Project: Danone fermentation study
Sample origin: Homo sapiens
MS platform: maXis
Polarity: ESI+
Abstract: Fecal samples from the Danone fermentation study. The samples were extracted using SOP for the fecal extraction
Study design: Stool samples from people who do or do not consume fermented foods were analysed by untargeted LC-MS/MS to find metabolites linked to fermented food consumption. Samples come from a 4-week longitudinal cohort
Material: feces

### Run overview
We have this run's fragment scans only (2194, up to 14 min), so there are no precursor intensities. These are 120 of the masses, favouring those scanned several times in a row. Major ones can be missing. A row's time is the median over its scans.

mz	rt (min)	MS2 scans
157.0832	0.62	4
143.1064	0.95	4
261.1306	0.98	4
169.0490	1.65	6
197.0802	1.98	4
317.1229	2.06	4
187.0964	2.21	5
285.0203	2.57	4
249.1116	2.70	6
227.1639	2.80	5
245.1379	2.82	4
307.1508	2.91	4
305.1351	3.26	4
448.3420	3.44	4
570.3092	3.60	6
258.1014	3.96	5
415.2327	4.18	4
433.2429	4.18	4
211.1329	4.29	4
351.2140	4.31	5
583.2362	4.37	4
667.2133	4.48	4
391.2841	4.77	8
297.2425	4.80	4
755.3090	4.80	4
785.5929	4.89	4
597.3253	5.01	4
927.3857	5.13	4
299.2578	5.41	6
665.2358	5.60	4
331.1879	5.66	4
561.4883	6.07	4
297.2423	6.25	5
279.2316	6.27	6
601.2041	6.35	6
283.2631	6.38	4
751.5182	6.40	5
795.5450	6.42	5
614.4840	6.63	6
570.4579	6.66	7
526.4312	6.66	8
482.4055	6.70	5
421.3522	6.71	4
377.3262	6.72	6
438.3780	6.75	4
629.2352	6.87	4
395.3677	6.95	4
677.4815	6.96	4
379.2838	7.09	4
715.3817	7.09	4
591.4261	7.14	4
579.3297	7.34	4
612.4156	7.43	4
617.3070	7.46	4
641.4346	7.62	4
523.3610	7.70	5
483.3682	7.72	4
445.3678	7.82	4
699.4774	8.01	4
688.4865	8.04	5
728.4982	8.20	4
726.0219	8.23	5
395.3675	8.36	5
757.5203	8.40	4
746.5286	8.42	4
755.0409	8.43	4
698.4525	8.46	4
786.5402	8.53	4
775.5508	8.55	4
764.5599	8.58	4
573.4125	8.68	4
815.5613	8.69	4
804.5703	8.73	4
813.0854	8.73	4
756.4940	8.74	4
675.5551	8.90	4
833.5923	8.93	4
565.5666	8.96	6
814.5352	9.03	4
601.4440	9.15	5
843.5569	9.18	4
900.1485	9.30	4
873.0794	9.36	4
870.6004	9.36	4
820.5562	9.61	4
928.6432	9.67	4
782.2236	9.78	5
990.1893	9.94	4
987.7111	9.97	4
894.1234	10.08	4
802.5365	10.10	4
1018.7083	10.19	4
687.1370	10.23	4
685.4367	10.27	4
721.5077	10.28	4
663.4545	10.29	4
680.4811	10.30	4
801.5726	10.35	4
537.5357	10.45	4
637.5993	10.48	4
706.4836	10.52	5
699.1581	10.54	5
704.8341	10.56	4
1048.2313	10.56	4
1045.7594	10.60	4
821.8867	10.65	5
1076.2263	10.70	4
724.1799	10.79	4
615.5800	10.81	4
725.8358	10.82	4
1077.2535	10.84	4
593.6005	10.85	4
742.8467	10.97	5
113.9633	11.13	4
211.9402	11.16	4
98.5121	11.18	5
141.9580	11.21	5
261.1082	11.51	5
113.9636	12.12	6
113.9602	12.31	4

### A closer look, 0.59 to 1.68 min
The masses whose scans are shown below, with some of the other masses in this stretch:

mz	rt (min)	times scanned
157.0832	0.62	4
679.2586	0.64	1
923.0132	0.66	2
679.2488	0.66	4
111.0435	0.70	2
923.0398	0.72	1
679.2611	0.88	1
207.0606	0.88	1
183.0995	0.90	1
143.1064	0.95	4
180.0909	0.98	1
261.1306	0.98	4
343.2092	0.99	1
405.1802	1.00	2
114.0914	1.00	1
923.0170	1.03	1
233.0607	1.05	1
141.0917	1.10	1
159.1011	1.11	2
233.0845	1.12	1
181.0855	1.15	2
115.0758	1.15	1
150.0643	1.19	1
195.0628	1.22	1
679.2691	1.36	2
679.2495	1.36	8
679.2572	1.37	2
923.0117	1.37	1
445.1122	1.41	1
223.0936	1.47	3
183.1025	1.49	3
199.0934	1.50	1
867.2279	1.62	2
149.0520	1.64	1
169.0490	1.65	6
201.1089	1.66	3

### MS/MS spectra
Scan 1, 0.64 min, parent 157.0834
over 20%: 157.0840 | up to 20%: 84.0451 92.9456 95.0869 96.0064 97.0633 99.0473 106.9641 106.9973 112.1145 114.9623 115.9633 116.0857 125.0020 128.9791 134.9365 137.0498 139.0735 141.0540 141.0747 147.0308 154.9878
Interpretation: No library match. No confident formula. Neutral losses: H2O to 139.0735, C2H4O2 to 97.0633.

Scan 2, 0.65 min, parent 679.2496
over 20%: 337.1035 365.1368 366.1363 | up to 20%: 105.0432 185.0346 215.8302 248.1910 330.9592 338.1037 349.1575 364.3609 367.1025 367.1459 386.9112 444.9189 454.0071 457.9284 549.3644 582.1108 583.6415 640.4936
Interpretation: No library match. Ranked ion formulas (unconfirmed): C36H43N2O7S2+ 0.17; C35H39N2O12+ 0.12; C27H43N4O14S+ 0.11.

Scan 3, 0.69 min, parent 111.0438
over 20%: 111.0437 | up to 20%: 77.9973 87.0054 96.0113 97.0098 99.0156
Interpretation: Best ion formula, uncertain: C6H7O2+. A better scan would help confirm this.

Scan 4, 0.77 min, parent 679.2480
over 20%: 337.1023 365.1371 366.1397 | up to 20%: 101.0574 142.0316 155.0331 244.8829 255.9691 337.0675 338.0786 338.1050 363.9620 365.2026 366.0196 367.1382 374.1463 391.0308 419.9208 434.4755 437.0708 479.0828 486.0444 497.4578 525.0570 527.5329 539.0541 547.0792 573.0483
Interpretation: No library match. Ranked ion formulas (unconfirmed): C27H43N4O14S+ 0.15.

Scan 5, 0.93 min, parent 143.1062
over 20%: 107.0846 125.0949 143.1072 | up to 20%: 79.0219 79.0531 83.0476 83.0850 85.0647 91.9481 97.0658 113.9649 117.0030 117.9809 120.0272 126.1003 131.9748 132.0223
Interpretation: C8H15O2+; most likely C8H14O2 as [M+H]+. No structure assigned. A better scan would help confirm this. Estimated probability 0.74.
Annotated peaks: 79.0531: C6H7+; 83.0850: C6H11+; 85.0647: C5H9O+; 107.0846: C8H11+; 125.0949: C8H13O+; 143.1072: C8H15O2+ (precursor)

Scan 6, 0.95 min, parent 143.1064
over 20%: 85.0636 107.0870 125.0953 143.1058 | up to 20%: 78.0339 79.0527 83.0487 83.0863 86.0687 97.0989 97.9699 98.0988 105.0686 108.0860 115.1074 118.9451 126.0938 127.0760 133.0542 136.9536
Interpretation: C8H15O2+; most likely C8H14O2 as [M+H]+. No structure assigned. A better scan would help confirm this. Estimated probability 0.92.
Candidates for C8H14O2 [M+H]+, with the chance of each: 9% gamma-Octanolactone, CCCCC1CCC(=O)O1; 4% 3,6-Octanedione, CCC(=O)CCC(=O)CC; 3% 6-methylheptane-2,5-dione, CC(=O)CCC(=O)C(C)C; 3% 3-methylheptane-2,6-dione, CC(=O)CCC(C)C(C)=O; 3% 2,5-Octanedione, CCCC(=O)CCC(C)=O; 78% something else
Annotated peaks: 83.0487: C5H7O+; 125.0953: C8H13O+; 143.1058: C8H15O2+ (precursor)

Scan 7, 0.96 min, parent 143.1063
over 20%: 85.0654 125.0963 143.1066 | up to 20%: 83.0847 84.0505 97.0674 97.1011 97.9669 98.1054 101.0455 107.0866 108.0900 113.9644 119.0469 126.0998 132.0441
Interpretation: C8H15O2+; most likely C8H14O2 as [M+H]+. No structure assigned. A better scan would help confirm this. Estimated probability 0.74.
Annotated peaks: 83.0847: C6H11+; 85.0654: C5H9O+; 97.1011: C7H13+; 125.0963: C8H13O+; 143.1066: C8H15O2+ (precursor)

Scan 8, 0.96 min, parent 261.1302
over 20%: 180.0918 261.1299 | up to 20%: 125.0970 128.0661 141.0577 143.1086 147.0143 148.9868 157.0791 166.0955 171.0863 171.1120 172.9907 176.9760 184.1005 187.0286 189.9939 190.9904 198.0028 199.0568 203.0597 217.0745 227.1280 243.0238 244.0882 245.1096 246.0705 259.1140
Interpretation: Best ion formula, uncertain: C10H22NaO6+. This ion alone may not settle the call.

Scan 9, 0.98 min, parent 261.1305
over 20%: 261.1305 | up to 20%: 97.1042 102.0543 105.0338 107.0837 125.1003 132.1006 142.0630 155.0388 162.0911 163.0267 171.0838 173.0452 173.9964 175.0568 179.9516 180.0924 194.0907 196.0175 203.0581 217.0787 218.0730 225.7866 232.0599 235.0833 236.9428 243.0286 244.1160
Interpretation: Best ion formula, uncertain: C10H22NaO6+. This ion alone may not settle the call.

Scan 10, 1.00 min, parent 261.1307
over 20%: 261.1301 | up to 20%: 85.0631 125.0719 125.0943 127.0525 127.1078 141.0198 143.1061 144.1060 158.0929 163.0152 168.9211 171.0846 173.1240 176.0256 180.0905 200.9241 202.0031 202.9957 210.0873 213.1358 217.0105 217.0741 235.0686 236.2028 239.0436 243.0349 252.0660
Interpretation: Best ion formula, uncertain: C10H22NaO6+. This ion alone may not settle the call.

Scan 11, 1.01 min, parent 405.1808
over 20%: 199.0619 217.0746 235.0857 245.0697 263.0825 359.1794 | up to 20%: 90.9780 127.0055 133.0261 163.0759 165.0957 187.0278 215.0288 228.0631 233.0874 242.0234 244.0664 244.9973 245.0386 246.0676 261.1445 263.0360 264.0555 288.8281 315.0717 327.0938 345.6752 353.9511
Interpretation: Best ion formula, uncertain: C24H25N2O4+. A better scan would help confirm this.

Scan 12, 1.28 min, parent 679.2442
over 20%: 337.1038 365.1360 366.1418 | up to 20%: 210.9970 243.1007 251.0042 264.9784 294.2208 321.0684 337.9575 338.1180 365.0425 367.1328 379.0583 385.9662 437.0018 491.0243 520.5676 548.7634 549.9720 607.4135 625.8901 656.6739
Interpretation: C35H35N8O5S+; most likely C35H34N8O5S as [M+H]+. No structure assigned. A better scan would help confirm this. Estimated probability 0.70.
Candidates for C35H34N8O5S [M+H]+, with the chance of each: 20% [C-]#[N+]C(=Cc1cc2c(s1)-c1ccc(N(C)CCOC(=O)NCc3ccc(COc4nc(N)nc5nc[nH]c45)cc3)cc1C2(C)C)C(=O)OC; 9% COC(=O)C(C#N)=Cc1cc2c(s1)-c1ccc(N(C)CCOC(=O)NCc3ccc(COc4nc(N)nc5nc[nH]c45)cc3)cc1C2(C)C; 71% something else

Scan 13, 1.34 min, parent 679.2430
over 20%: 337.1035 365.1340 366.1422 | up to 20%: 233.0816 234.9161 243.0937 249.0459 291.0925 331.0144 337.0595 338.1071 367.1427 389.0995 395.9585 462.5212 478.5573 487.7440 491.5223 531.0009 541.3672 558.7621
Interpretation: Best ion formula, uncertain: C35H35N8O5S+. A better scan would help confirm this. Estimated probability 0.73.
Candidates for C35H34N8O5S [M+H]+, with the chance of each: 19% [C-]#[N+]C(=Cc1cc2c(s1)-c1ccc(N(C)CCOC(=O)NCc3ccc(COc4nc(N)nc5nc[nH]c45)cc3)cc1C2(C)C)C(=O)OC; 11% COC(=O)C(C#N)=Cc1cc2c(s1)-c1ccc(N(C)CCOC(=O)NCc3ccc(COc4nc(N)nc5nc[nH]c45)cc3)cc1C2(C)C; 70% something else

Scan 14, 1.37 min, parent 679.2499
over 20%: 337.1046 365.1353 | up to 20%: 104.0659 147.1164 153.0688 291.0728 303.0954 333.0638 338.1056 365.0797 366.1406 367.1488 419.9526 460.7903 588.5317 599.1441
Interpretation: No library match. Ranked ion formulas (unconfirmed): C36H43N2O7S2+ 0.10.

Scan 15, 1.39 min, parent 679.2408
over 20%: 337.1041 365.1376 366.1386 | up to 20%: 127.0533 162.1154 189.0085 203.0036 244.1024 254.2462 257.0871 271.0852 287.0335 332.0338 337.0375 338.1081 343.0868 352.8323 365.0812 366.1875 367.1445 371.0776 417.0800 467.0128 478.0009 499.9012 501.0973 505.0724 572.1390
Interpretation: C35H35N8O5S+; most likely C35H34N8O5S as [M+H]+. No structure assigned. A better scan would help confirm this. Estimated probability 0.71.
Candidates for C35H34N8O5S [M+H]+, with the chance of each: 22% [C-]#[N+]C(=Cc1cc2c(s1)-c1ccc(N(C)CCOC(=O)NCc3ccc(COc4nc(N)nc5nc[nH]c45)cc3)cc1C2(C)C)C(=O)OC; 8% COC(=O)C(C#N)=Cc1cc2c(s1)-c1ccc(N(C)CCOC(=O)NCc3ccc(COc4nc(N)nc5nc[nH]c45)cc3)cc1C2(C)C; 70% something else

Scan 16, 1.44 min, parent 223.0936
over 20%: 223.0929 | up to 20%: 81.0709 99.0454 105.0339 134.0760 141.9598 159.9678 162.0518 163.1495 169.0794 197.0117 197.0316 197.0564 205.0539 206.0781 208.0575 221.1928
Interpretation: Best ion formula, uncertain: C10H16NaO4+. A better scan would help confirm this.

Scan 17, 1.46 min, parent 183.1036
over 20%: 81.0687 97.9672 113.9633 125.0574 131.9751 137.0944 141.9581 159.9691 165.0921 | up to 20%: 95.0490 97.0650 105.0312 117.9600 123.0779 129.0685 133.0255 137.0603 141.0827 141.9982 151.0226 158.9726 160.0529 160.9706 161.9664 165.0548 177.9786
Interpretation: Likely inorganic or metal-containing ion. A better scan would help confirm this. Estimated probability 0.78.

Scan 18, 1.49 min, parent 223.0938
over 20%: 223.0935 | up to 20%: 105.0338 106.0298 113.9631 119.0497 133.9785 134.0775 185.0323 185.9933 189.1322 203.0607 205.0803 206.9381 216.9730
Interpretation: Best ion formula, uncertain: C10H16NaO4+. A better scan would help confirm this.

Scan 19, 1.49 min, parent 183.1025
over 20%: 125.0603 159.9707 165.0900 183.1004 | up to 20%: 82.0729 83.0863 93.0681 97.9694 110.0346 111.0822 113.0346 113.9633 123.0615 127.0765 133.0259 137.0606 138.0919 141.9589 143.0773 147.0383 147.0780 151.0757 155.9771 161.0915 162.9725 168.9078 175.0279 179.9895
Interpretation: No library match. No confident formula. Neutral losses: CH4O to 151.0757, C2H6O to 137.0606. By mass alone: 151.0757 C9H11O2+.

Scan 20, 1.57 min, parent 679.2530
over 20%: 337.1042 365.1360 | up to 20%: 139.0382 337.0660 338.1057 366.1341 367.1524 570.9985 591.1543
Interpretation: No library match. Ranked ion formulas (unconfirmed): C26H44N2NaO17+ 0.10.

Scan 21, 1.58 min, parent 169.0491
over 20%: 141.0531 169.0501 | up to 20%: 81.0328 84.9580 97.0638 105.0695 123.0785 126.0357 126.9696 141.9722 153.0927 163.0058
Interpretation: The ion is C8H9O4+. A better scan would help confirm this.

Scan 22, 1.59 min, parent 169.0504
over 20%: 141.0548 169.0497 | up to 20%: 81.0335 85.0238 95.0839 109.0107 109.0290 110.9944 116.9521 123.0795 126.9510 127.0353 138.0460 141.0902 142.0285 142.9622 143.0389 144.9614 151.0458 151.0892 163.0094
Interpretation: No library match. No confident formula. Neutral losses: CO to 141.0548, C2H4O2 to 109.0290. By mass alone: 141.0548 C7H9O3+, 109.0290 C6H5O2+, 81.0335 C5H5O+.

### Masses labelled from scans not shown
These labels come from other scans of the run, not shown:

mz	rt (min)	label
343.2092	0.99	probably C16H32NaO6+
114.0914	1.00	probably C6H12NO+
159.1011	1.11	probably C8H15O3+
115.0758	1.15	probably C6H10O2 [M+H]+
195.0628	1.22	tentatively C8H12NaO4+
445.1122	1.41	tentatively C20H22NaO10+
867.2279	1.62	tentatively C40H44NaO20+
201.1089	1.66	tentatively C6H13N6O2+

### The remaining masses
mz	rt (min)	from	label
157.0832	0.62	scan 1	unassigned
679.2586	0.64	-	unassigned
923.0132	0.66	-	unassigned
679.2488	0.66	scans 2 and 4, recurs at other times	unassigned (perhaps background, or a peak's tail)
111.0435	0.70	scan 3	tentatively C6H7O2+
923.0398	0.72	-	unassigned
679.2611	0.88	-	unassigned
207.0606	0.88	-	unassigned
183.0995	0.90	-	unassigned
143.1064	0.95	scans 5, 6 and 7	probably C8H14O2 [M+H]+
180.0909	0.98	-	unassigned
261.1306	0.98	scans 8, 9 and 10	tentatively C10H22NaO6+
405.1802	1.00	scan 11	tentatively C24H25N2O4+
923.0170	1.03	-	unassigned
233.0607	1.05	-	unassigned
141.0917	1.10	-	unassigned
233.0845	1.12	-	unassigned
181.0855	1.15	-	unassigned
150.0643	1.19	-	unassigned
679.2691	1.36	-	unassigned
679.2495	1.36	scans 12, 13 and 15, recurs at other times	probably C35H34N8O5S [M+H]+ (perhaps background, or a peak's tail)
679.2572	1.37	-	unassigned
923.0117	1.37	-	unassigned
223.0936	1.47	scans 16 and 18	tentatively C10H16NaO4+
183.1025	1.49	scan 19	unassigned
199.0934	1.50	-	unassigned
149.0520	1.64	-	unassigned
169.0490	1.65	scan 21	probably C8H9O4+